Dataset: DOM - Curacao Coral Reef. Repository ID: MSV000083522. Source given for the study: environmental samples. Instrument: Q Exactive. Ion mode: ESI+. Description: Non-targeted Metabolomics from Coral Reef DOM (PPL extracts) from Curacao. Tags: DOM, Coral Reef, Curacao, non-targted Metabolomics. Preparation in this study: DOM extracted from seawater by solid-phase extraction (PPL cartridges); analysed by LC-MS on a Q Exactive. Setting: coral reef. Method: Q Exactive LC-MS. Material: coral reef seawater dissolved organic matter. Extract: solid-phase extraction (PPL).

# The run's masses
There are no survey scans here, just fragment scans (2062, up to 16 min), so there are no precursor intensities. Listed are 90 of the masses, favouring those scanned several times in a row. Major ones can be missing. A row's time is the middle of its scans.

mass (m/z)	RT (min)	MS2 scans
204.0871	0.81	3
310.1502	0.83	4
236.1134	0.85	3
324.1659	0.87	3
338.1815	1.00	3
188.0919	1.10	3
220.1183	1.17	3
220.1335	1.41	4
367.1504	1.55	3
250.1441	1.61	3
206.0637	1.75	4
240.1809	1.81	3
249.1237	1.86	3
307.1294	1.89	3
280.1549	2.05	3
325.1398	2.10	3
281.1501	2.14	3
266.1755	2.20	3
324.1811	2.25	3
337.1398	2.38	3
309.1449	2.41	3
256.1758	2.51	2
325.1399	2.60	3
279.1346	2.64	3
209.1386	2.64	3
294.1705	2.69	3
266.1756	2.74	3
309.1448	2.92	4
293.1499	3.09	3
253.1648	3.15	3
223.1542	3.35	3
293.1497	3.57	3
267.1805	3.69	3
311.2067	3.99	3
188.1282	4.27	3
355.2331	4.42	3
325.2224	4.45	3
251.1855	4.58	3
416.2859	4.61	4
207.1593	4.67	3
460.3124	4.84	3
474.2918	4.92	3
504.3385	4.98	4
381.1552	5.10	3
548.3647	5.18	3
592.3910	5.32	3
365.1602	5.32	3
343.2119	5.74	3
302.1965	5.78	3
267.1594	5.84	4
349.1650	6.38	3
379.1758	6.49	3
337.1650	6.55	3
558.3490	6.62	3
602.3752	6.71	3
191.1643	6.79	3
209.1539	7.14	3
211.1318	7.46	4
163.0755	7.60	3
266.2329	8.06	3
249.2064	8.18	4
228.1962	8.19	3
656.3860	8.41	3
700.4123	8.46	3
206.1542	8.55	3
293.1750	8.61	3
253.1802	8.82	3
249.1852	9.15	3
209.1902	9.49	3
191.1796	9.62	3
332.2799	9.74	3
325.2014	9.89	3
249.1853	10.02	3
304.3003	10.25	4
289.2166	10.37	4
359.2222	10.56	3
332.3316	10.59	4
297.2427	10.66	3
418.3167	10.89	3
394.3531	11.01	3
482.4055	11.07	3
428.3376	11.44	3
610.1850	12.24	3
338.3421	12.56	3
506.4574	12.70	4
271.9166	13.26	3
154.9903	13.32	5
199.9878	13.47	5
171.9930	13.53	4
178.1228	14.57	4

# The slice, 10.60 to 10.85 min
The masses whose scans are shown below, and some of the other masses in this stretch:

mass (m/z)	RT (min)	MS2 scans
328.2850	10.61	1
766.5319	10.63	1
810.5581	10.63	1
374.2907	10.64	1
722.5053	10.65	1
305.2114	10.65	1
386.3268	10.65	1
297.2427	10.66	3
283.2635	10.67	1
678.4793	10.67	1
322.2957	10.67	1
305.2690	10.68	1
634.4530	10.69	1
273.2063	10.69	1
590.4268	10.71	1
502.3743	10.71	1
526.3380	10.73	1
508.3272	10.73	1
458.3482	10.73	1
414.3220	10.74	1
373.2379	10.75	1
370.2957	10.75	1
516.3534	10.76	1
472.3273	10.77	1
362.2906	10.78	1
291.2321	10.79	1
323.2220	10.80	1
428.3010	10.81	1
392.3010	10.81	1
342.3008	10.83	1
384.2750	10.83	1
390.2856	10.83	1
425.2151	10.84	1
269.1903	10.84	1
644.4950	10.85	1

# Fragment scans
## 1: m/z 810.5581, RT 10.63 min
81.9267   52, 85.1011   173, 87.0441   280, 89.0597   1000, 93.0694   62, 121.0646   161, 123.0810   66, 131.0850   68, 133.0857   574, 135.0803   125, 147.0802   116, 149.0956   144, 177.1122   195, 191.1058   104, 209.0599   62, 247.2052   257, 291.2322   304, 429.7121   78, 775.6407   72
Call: [M+NH4]+ of C41H76O14; a weak lead is CCCCCCCCCc1ccc(OCCOCCOCCOCCOCCOCCOCCOCCOCCOCCOCCOCCOCCO)cc1 or something close to it. (p = 0.52).
Assigned peaks:
- 291.2322 = C19H31O2+
- 247.2052 = C17H27O+
- 209.0599 = C14H9O2+
- 191.1058 = C12H15O2+
- 177.1122 = C8H17O4+
- 149.0956 = C10H13O+
- 147.0802 = C10H11O+
- 135.0803 = C9H11O+
- 133.0857 = C6H13O3+
- 131.0850 = C10H11+
- 123.0810 = C8H11O+
- 121.0646 = C8H9O+
- 93.0694 = C7H9+
- 89.0597 = C4H9O2+
- 87.0441 = C4H7O2+
- 85.1011 = C6H13+
Possible structures for C41H76O14 [M+NH4]+ (probability):
- CCCCCCCCCc1ccc(OCCOCCOCCOCCOCCOCCOCCOCCOCCOCCOCCOCCOCCO)cc1, p=23%
- CCCCCCC(C)(C)c1ccc(OCCOCCOCCOCCOCCOCCOCCOCCOCCOCCOCCOCCOCCO)cc1, p=5%
- CCC(C)CCC(CC)c1ccc(OCCOCCOCCOCCOCCOCCOCCOCCOCCOCCOCCOCCOCCO)cc1, p=5%
- CCCCCC(C)(CC)c1ccc(OCCOCCOCCOCCOCCOCCOCCOCCOCCOCCOCCOCCOCCO)cc1, p=3%
- none of these, p=64%

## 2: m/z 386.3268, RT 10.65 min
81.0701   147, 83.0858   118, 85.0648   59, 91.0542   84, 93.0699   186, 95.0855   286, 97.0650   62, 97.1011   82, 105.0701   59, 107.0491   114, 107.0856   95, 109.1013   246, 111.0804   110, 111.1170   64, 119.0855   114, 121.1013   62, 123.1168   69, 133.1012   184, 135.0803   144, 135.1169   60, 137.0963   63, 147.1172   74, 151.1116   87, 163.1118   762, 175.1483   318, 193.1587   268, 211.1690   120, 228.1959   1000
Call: Best ion formula, uncertain: C22H44NO4+. (p = 0.84).
Assigned peaks:
- 228.1959 = C13H26NO2+
- 211.1690 = C13H23O2+
- 193.1587 = C13H21O+
- 175.1483 = C13H19+
- 163.1118 = C11H15O+
- 151.1116 = C10H15O+
- 147.1172 = C11H15+
- 137.0963 = C9H13O+
- 135.1169 = C10H15+
- 135.0803 = C9H11O+
- 133.1012 = C10H13+
- 123.1168 = C9H15+
- 121.1013 = C9H13+
- 119.0855 = C9H11+
- 111.1170 = C8H15+
- 111.0804 = C7H11O+
- 109.1013 = C8H13+
- 107.0856 = C8H11+
- 107.0491 = C7H7O+
- 105.0701 = C8H9+
- 97.1011 = C7H13+
- 97.0650 = C6H9O+
- 95.0855 = C7H11+
- 93.0699 = C7H9+
- 91.0542 = C7H7+
- 85.0648 = C5H9O+
- 83.0858 = C6H11+
- 81.0701 = C6H9+

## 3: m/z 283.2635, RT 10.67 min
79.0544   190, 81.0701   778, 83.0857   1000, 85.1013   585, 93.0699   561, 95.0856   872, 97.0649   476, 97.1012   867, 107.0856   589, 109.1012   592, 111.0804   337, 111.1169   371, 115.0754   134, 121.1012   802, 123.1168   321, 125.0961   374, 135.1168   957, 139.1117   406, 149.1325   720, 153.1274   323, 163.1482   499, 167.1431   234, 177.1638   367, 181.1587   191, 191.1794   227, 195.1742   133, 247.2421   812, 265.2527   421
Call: The ion is C18H35O2+. (p = 1.00).
Assigned peaks:
- 265.2527 = C18H33O+
- 247.2421 = C18H31+
- 195.1742 = C13H23O+
- 181.1587 = C12H21O+
- 167.1431 = C11H19O+
- 153.1274 = C10H17O+
- 149.1325 = C11H17+
- 139.1117 = C9H15O+
- 135.1168 = C10H15+
- 125.0961 = C8H13O+
- 123.1168 = C9H15+
- 121.1012 = C9H13+
- 115.0754 = C6H11O2+
- 111.1169 = C8H15+
- 111.0804 = C7H11O+
- 109.1012 = C8H13+
- 107.0856 = C8H11+
- 97.1012 = C7H13+
- 97.0649 = C6H9O+
- 95.0856 = C7H11+
- 93.0699 = C7H9+
- 85.1013 = C6H13+
- 83.0857 = C6H11+
- 81.0701 = C6H9+
- 79.0544 = C6H7+

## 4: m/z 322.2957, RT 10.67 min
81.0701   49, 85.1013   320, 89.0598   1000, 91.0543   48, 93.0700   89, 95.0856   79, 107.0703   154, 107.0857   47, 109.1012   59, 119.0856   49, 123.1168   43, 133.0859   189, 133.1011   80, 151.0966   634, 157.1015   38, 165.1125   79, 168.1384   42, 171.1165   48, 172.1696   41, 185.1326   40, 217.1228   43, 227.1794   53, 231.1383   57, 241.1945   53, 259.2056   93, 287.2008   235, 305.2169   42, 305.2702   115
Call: [M+NH4]+ of C17H36O4; a weak lead is 2-[2-(2-undecoxyethoxy)ethoxy]ethanol, CCCCCCCCCCCOCCOCCOCCO or something close to it. (p = 0.64). Likely class: Organooxygen compounds.
Assigned peaks:
- 172.1696 = C10H22NO+
- 168.1384 = C10H18NO+
- 165.1125 = C7H17O4+
- 151.0966 = C6H15O4+
- 133.1011 = C10H13+
- 123.1168 = C9H15+
- 119.0856 = C9H11+
- 109.1012 = C8H13+
- 107.0857 = C8H11+
- 107.0703 = C4H11O3+
- 95.0856 = C7H11+
- 93.0700 = C7H9+
- 91.0543 = C7H7+
- 85.1013 = C6H13+
- 81.0701 = C6H9+

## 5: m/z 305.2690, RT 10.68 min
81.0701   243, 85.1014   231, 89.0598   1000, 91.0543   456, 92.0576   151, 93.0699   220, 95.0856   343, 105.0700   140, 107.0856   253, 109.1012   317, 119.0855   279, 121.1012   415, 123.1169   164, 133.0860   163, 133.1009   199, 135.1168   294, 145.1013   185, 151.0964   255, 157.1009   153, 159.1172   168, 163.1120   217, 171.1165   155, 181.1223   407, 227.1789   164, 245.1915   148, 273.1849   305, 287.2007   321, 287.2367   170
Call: Comes out with scan 4, and the two masses fit one molecule, C17H36O4, as [M+NH4]+ there and [M+H]+ here. [M+H]+ of C17H36O4; a weak lead is 2-[2-(2-undecoxyethoxy)ethoxy]ethanol, CCCCCCCCCCCOCCOCCOCCO or something close to it. (p = 0.54). Likely class: Organooxygen compounds.
Assigned peaks:
- 151.0964 = C6H15O4+
- 135.1168 = C10H15+
- 133.1009 = C10H13+
- 123.1169 = C9H15+
- 121.1012 = C9H13+
- 119.0855 = C9H11+
- 109.1012 = C8H13+
- 107.0856 = C8H11+
- 105.0700 = C8H9+
- 95.0856 = C7H11+
- 93.0699 = C7H9+
- 91.0543 = C7H7+
- 85.1014 = C6H13+
- 81.0701 = C6H9+

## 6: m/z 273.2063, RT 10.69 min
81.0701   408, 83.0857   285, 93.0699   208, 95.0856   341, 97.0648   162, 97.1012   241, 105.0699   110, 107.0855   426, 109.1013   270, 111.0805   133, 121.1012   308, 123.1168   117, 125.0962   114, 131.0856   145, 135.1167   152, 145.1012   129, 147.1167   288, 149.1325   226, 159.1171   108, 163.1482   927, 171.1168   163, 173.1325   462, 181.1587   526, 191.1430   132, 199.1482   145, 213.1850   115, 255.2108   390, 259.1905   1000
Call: C15H29O4+; most likely C15H28O4 as [M+H]+. No structure assigned. (p = 0.97). Likely class: Fatty Acyls.
Assigned peaks:
- 259.1905 = C14H27O4+
- 213.1850 = C13H25O2+
- 191.1430 = C13H19O+
- 181.1587 = C12H21O+
- 173.1325 = C13H17+
- 171.1168 = C13H15+
- 163.1482 = C12H19+
- 159.1171 = C12H15+
- 149.1325 = C11H17+
- 147.1167 = C11H15+
- 145.1012 = C11H13+
- 135.1167 = C10H15+
- 131.0856 = C10H11+
- 125.0962 = C8H13O+
- 123.1168 = C9H15+
- 121.1012 = C9H13+
- 111.0805 = C7H11O+
- 109.1013 = C8H13+
- 107.0855 = C8H11+
- 105.0699 = C8H9+
- 97.1012 = C7H13+
- 97.0648 = C6H9O+
- 95.0856 = C7H11+
- 93.0699 = C7H9+
- 83.0857 = C6H11+
- 81.0701 = C6H9+
Possible structures for C15H28O4 [M+H]+ (probability):
- Dimethyl brassylate, COC(=O)CCCCCCCCCCCC(=O)OC, p=15%
- none of these, p=85%

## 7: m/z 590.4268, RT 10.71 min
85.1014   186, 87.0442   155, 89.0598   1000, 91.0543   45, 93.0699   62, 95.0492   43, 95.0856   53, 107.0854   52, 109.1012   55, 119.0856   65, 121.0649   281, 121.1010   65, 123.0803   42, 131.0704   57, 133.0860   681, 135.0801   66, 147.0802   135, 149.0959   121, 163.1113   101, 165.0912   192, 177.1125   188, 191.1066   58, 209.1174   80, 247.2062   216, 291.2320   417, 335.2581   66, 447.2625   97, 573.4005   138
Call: [M+NH4]+ of C31H56O9; a weak lead is CCCCCCCCCc1ccc(OCCOCCOCCOCCOCCOCCOCCOCCO)cc1 or something close to it. (p = 0.52). Likely class: Phenol ethers.
Assigned peaks:
- 573.4005 = C31H57O9+
- 291.2320 = C19H31O2+
- 247.2062 = C17H27O+
- 209.1174 = C12H17O3+
- 191.1066 = C12H15O2+
- 165.0912 = C10H13O2+
- 163.1113 = C11H15O+
- 149.0959 = C10H13O+
- 147.0802 = C10H11O+
- 135.0801 = C9H11O+
- 131.0704 = C6H11O3+
- 123.0803 = C8H11O+
- 121.1010 = C9H13+
- 121.0649 = C8H9O+
- 119.0856 = C9H11+
- 109.1012 = C8H13+
- 107.0854 = C8H11+
- 95.0856 = C7H11+
- 95.0492 = C6H7O+
- 93.0699 = C7H9+
- 91.0543 = C7H7+
- 87.0442 = C4H7O2+
- 85.1014 = C6H13+
Possible structures for C31H56O9 [M+NH4]+ (probability):
- CCCCCCCCCc1ccc(OCCOCCOCCOCCOCCOCCOCCOCCO)cc1, p=30%
- CCCCCCC(C)(C)c1ccc(OCCOCCOCCOCCOCCOCCOCCOCCO)cc1, p=20%
- none of these, p=50%

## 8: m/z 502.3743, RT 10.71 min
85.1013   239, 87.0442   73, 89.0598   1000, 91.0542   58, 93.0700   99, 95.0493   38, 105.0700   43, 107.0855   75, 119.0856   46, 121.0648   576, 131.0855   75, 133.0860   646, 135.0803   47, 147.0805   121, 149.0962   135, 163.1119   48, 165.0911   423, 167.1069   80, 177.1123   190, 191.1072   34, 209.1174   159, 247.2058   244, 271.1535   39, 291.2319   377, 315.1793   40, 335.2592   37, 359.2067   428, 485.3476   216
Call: C27H52NO7+; most likely C27H48O7 as [M+NH4]+. No structure assigned. (p = 0.99). Likely class: Benzene and substituted derivatives.
Assigned peaks:
- 485.3476 = C27H49O7+
- 359.2067 = C18H31O7+
- 247.2058 = C17H27O+
- 209.1174 = C12H17O3+
- 167.1069 = C10H15O2+
- 165.0911 = C10H13O2+
- 163.1119 = C11H15O+
- 149.0962 = C10H13O+
- 147.0805 = C10H11O+
- 135.0803 = C9H11O+
- 131.0855 = C10H11+
- 121.0648 = C8H9O+
- 119.0856 = C9H11+
- 107.0855 = C8H11+
- 105.0700 = C8H9+
- 93.0700 = C7H9+
- 91.0542 = C7H7+
- 87.0442 = C4H7O2+
- 85.1013 = C6H13+
Possible structures for C27H48O7 [M+NH4]+ (probability):
- CCCCCCC(C)(C)c1ccc(OCCOCCOCCOCCOCCOCCO)cc1, p=21%
- CCCCCCCCCc1ccc(OCCOCCOCCOCCOCCOCCO)cc1, p=14%
- none of these, p=65%

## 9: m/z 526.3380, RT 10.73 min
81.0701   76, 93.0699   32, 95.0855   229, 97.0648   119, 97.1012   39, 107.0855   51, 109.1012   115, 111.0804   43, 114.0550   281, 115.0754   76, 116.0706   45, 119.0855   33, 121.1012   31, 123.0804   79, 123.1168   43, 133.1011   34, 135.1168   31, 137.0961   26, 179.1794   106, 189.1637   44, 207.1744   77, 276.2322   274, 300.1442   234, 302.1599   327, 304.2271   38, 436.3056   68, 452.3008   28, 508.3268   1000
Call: [M+H]+ of C28H47NO8; a weak lead is Tumonoic Acid B, CCCCCCCC=C(C)C(O)C(C)C(=O)N1CCCC1C(=O)OC(C(=O)OC(C)C(=O)O)C(C)CC or something close to it. (p = 0.52). Likely class: Peptidomimetics.
Assigned peaks:
- 508.3268 = C28H46NO7+
- 436.3056 = C25H42NO5+
- 302.1599 = C14H24NO6+
- 300.1442 = C14H22NO6+
- 276.2322 = C18H30NO+
- 207.1744 = C14H23O+
- 189.1637 = C14H21+
- 179.1794 = C13H23+
- 123.1168 = C9H15+
- 123.0804 = C8H11O+
- 116.0706 = C5H10NO2+
- 115.0754 = C6H11O2+
- 114.0550 = C5H8NO2+
- 111.0804 = C7H11O+
- 109.1012 = C8H13+
- 107.0855 = C8H11+
- 97.0648 = C6H9O+
- 95.0855 = C7H11+
- 81.0701 = C6H9+
Possible structures for C28H47NO8 [M+H]+ (probability):
- Tumonoic Acid B, CCCCCCCC=C(C)C(O)C(C)C(=O)N1CCCC1C(=O)OC(C(=O)OC(C)C(=O)O)C(C)CC, p=29%
- none of these, p=71%

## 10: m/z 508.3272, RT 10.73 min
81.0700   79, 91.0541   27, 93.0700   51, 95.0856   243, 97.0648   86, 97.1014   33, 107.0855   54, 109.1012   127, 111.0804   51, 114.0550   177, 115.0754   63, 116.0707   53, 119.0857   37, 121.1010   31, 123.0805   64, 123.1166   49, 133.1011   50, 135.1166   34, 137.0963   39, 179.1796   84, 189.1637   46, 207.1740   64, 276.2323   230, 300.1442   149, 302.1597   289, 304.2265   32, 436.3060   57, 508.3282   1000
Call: Elutes with scan 9, and the two masses fit one molecule, C28H47NO8, as [M+H]+ there and [M+H-H2O]+ here. The ion is then C28H46NO7+.
Assigned peaks:
- 508.3282 = precursor
- 436.3060 = C25H42NO5+
- 304.2265 = C19H30NO2+
- 302.1597 = C14H24NO6+
- 300.1442 = C14H22NO6+
- 276.2323 = C18H30NO+
- 207.1740 = C14H23O+
- 189.1637 = C14H21+
- 179.1796 = C13H23+
- 137.0963 = C9H13O+
- 135.1166 = C10H15+
- 133.1011 = C10H13+
- 123.1166 = C9H15+
- 123.0805 = C8H11O+
- 121.1010 = C9H13+
- 119.0857 = C9H11+
- 116.0707 = C5H10NO2+
- 115.0754 = C6H11O2+
- 114.0550 = C5H8NO2+
- 111.0804 = C7H11O+
- 109.1012 = C8H13+
- 107.0855 = C8H11+
- 97.1014 = C7H13+
- 97.0648 = C6H9O+
- 95.0856 = C7H11+
- 93.0700 = C7H9+
- 91.0541 = C7H7+
- 81.0700 = C6H9+

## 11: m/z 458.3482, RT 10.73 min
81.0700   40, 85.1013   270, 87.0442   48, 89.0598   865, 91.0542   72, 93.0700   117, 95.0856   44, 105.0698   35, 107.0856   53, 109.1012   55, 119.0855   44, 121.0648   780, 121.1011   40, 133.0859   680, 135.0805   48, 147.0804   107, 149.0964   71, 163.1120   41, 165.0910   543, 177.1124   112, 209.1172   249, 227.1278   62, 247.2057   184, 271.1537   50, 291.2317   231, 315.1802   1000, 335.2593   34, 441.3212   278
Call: C25H48NO6+; most likely C25H44O6 as [M+NH4]+. No structure assigned. (p = 1.00). Likely class: Benzene and substituted derivatives.
Assigned peaks:
- 441.3212 = C25H45O6+
- 315.1802 = C16H27O6+
- 271.1537 = C14H23O5+
- 247.2057 = C17H27O+
- 227.1278 = C12H19O4+
- 209.1172 = C12H17O3+
- 165.0910 = C10H13O2+
- 163.1120 = C11H15O+
- 149.0964 = C10H13O+
- 147.0804 = C10H11O+
- 135.0805 = C9H11O+
- 121.1011 = C9H13+
- 121.0648 = C8H9O+
- 119.0855 = C9H11+
- 109.1012 = C8H13+
- 107.0856 = C8H11+
- 95.0856 = C7H11+
- 93.0700 = C7H9+
- 91.0542 = C7H7+
- 87.0442 = C4H7O2+
- 85.1013 = C6H13+
Possible structures for C25H44O6 [M+NH4]+ (probability):
- CCCCCCC(C)(C)c1ccc(OCCOCCOCCOCCOCCO)cc1, p=28%
- CCCCCCCCCc1ccc(OCCOCCOCCOCCOCCO)cc1, p=14%
- none of these, p=58%

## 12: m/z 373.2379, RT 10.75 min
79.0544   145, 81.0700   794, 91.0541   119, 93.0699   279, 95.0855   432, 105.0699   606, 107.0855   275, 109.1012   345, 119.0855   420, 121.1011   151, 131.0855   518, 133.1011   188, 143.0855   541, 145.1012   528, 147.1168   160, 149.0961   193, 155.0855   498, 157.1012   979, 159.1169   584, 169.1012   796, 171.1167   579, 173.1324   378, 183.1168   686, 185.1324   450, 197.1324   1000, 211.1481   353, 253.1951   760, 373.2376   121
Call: The ion is C23H33O4+. (p = 1.00).
Assigned peaks:
- 373.2376 = precursor
- 253.1951 = C19H25+
- 211.1481 = C16H19+
- 197.1324 = C15H17+
- 185.1324 = C14H17+
- 183.1168 = C14H15+
- 173.1324 = C13H17+
- 171.1167 = C13H15+
- 169.1012 = C13H13+
- 159.1169 = C12H15+
- 157.1012 = C12H13+
- 155.0855 = C12H11+
- 149.0961 = C10H13O+
- 147.1168 = C11H15+
- 145.1012 = C11H13+
- 143.0855 = C11H11+
- 133.1011 = C10H13+
- 131.0855 = C10H11+
- 121.1011 = C9H13+
- 119.0855 = C9H11+
- 109.1012 = C8H13+
- 107.0855 = C8H11+
- 105.0699 = C8H9+
- 95.0855 = C7H11+
- 93.0699 = C7H9+
- 91.0541 = C7H7+
- 81.0700 = C6H9+
- 79.0544 = C6H7+

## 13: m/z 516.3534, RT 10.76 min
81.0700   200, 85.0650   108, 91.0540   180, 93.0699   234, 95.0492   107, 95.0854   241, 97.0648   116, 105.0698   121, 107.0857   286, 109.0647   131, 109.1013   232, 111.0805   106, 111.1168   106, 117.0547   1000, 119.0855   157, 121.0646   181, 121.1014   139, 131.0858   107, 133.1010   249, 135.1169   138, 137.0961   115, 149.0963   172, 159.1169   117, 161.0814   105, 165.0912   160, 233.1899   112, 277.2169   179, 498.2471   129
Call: C27H50NO8+; most likely C27H46O8 as [M+NH4]+. No structure assigned. (p = 0.94).
Assigned peaks:
- 277.2169 = C18H29O2+
- 233.1899 = C16H25O+
- 165.0912 = C10H13O2+
- 161.0814 = C7H13O4+
- 159.1169 = C12H15+
- 149.0963 = C10H13O+
- 137.0961 = C9H13O+
- 135.1169 = C10H15+
- 133.1010 = C10H13+
- 131.0858 = C10H11+
- 121.1014 = C9H13+
- 121.0646 = C8H9O+
- 119.0855 = C9H11+
- 117.0547 = C5H9O3+
- 111.1168 = C8H15+
- 111.0805 = C7H11O+
- 109.1013 = C8H13+
- 109.0647 = C7H9O+
- 107.0857 = C8H11+
- 105.0698 = C8H9+
- 97.0648 = C6H9O+
- 95.0854 = C7H11+
- 95.0492 = C6H7O+
- 93.0699 = C7H9+
- 91.0540 = C7H7+
- 85.0650 = C5H9O+
- 81.0700 = C6H9+

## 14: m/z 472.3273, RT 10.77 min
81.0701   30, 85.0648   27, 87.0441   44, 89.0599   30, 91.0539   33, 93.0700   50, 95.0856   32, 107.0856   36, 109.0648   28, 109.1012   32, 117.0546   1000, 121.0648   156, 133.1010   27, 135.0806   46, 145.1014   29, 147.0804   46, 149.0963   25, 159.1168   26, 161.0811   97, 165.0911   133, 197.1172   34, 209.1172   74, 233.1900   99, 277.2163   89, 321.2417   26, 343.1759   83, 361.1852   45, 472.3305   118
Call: C25H46NO7+; most likely C25H42O7 as [M+NH4]+. No structure assigned. (p = 0.96).
Assigned peaks:
- 472.3305 = precursor
- 343.1759 = C17H27O7+
- 277.2163 = C18H29O2+
- 233.1900 = C16H25O+
- 209.1172 = C12H17O3+
- 165.0911 = C10H13O2+
- 161.0811 = C7H13O4+
- 147.0804 = C10H11O+
- 135.0806 = C9H11O+
- 121.0648 = C8H9O+
- 117.0546 = C5H9O3+
- 93.0700 = C7H9+
- 87.0441 = C4H7O2+
Possible structures for C25H42O7 [M+NH4]+ (probability):
- COC(=O)COCCOCCOCCOCCOc1ccc(C(C)(C)CC(C)(C)C)cc1 (in silico), p=21%
- CCCCCCCCc1ccc(OCCOCCOCCOCCOCC(=O)OC)cc1, p=4%
- none of these, p=75%

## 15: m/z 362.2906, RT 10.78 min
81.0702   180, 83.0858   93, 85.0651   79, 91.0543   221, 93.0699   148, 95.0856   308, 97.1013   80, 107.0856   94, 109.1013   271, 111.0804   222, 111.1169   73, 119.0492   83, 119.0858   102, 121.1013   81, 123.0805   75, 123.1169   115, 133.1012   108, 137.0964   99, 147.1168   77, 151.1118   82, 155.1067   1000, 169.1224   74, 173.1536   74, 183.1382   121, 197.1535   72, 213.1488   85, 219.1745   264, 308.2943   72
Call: C19H40NO5+; most likely C19H36O5 as [M+NH4]+. No structure assigned. (p = 0.71).
Assigned peaks:
- 197.1535 = C12H21O2+
- 183.1382 = C11H19O2+
- 173.1536 = C10H21O2+
- 169.1224 = C10H17O2+
- 155.1067 = C9H15O2+
- 151.1118 = C10H15O+
- 147.1168 = C11H15+
- 137.0964 = C9H13O+
- 133.1012 = C10H13+
- 123.1169 = C9H15+
- 123.0805 = C8H11O+
- 121.1013 = C9H13+
- 119.0858 = C9H11+
- 119.0492 = C8H7O+
- 111.1169 = C8H15+
- 111.0804 = C7H11O+
- 109.1013 = C8H13+
- 107.0856 = C8H11+
- 97.1013 = C7H13+
- 95.0856 = C7H11+
- 93.0699 = C7H9+
- 91.0543 = C7H7+
- 85.0651 = C5H9O+
- 83.0858 = C6H11+
- 81.0702 = C6H9+

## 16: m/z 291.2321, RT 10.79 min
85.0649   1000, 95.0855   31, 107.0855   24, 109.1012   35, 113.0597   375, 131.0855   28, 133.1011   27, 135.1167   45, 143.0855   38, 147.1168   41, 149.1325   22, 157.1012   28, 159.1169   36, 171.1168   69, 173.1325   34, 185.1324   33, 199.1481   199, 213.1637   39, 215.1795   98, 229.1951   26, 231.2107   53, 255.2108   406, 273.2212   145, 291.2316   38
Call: The ion is C19H31O2+. (p = 1.00).
Assigned peaks:
- 291.2316 = precursor
- 273.2212 = C19H29O+
- 255.2108 = C19H27+
- 231.2107 = C17H27+
- 215.1795 = C16H23+
- 147.1168 = C11H15+
- 135.1167 = C10H15+
- 113.0597 = C6H9O2+
- 85.0649 = C5H9O+

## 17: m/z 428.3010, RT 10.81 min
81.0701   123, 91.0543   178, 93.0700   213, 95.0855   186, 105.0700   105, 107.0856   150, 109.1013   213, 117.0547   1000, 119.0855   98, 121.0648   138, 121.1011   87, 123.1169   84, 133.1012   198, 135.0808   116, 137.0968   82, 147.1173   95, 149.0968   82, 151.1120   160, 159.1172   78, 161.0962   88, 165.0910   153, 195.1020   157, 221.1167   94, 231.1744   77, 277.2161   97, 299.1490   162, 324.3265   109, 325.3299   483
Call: Best ion formula, uncertain: C23H42NO6+.
Assigned peaks:
- 299.1490 = C15H23O6+
- 277.2161 = C18H29O2+
- 231.1744 = C16H23O+
- 221.1167 = C13H17O3+
- 195.1020 = C11H15O3+
- 165.0910 = C10H13O2+
- 161.0962 = C11H13O+
- 159.1172 = C12H15+
- 151.1120 = C10H15O+
- 149.0968 = C10H13O+
- 147.1173 = C11H15+
- 137.0968 = C9H13O+
- 135.0808 = C9H11O+
- 133.1012 = C10H13+
- 123.1169 = C9H15+
- 121.1011 = C9H13+
- 121.0648 = C8H9O+
- 119.0855 = C9H11+
- 117.0547 = C5H9O3+
- 109.1013 = C8H13+
- 107.0856 = C8H11+
- 105.0700 = C8H9+
- 95.0855 = C7H11+
- 93.0700 = C7H9+
- 91.0543 = C7H7+
- 81.0701 = C6H9+

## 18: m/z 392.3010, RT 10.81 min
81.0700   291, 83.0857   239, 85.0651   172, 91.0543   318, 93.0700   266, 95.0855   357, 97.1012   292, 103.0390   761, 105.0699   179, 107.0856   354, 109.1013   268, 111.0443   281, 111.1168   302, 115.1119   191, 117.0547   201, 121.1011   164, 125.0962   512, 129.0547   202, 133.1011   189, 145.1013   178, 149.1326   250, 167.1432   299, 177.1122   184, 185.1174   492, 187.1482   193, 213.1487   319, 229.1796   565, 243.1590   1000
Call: C20H42NO6+; most likely C20H38O6 as [M+NH4]+. No structure assigned. This scan alone may not settle the call. (p = 0.90).
Assigned peaks:
- 229.1796 = C13H25O3+
- 213.1487 = C12H21O3+
- 187.1482 = C14H19+
- 185.1174 = C10H17O3+
- 177.1122 = C8H17O4+
- 167.1432 = C11H19O+
- 149.1326 = C11H17+
- 145.1013 = C11H13+
- 133.1011 = C10H13+
- 129.0547 = C6H9O3+
- 125.0962 = C8H13O+
- 121.1011 = C9H13+
- 117.0547 = C5H9O3+
- 115.1119 = C7H15O+
- 111.1168 = C8H15+
- 111.0443 = C6H7O2+
- 109.1013 = C8H13+
- 107.0856 = C8H11+
- 105.0699 = C8H9+
- 103.0390 = C4H7O3+
- 97.1012 = C7H13+
- 95.0855 = C7H11+
- 93.0700 = C7H9+
- 91.0543 = C7H7+
- 85.0651 = C5H9O+
- 83.0857 = C6H11+
- 81.0700 = C6H9+

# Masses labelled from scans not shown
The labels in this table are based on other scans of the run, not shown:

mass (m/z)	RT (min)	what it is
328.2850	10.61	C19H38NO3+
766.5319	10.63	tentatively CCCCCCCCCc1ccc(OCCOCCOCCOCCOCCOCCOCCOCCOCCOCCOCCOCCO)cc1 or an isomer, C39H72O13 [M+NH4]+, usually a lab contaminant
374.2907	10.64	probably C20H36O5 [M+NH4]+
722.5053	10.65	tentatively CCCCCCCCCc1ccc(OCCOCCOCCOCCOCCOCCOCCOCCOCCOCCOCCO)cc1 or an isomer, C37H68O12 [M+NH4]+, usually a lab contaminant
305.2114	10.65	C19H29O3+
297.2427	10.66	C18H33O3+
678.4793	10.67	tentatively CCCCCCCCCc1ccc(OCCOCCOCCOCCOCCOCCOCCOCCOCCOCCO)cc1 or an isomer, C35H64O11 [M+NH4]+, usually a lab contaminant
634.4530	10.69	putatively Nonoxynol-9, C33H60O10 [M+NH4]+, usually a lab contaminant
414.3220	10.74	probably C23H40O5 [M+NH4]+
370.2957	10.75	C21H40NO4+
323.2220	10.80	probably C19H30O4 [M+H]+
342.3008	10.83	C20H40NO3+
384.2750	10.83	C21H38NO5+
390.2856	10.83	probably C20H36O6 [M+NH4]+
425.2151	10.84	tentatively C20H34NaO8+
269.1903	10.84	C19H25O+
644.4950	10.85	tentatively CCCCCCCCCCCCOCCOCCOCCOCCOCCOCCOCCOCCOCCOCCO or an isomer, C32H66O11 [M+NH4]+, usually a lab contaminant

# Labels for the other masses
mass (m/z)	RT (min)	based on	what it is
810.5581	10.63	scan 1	tentatively CCCCCCCCCc1ccc(OCCOCCOCCOCCOCCOCCOCCOCCOCCOCCOCCOCCOCCO)cc1 or an isomer, C41H76O14 [M+NH4]+, usually a lab contaminant
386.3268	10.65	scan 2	tentatively C22H44NO4+
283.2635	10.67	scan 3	C18H35O2+
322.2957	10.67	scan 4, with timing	probably [M+NH4]+ of the molecule that gives 305.2690 (tentatively 2-[2-(2-undecoxyethoxy)ethoxy]ethanol or an isomer), usually a lab contaminant
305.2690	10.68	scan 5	tentatively 2-[2-(2-undecoxyethoxy)ethoxy]ethanol or an isomer, C17H36O4 [M+H]+, usually a lab contaminant
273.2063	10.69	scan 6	probably C15H28O4 [M+H]+
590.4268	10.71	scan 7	tentatively CCCCCCCCCc1ccc(OCCOCCOCCOCCOCCOCCOCCOCCO)cc1 or an isomer, C31H56O9 [M+NH4]+, usually a lab contaminant
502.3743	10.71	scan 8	probably C27H48O7 [M+NH4]+
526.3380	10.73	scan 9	tentatively Tumonoic Acid B or an isomer, C28H47NO8 [M+H]+
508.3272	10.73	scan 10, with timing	probably [M+H-H2O]+ of the molecule that gives 526.3380 (tentatively Tumonoic Acid B or an isomer)
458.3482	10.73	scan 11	probably C25H44O6 [M+NH4]+
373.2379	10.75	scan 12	C23H33O4+
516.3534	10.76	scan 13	probably C27H46O8 [M+NH4]+
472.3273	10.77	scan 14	probably C25H42O7 [M+NH4]+
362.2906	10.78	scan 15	probably C19H36O5 [M+NH4]+
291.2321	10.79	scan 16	C19H31O2+
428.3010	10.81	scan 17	tentatively C23H42NO6+
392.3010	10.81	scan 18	probably C20H38O6 [M+NH4]+

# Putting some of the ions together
- At 10.68 min, 2 masses probably come from one molecule, tentatively 2-[2-(2-undecoxyethoxy)ethoxy]ethanol or an isomer (C17H36O4), usually a lab contaminant: 305.2690 [M+H]+ and 322.2957 [M+NH4]+.
- At 10.73 min, 2 masses probably come from one molecule, tentatively Tumonoic Acid B or an isomer (C28H47NO8): 526.3380 [M+H]+ and 508.3272 [M+H-H2O]+.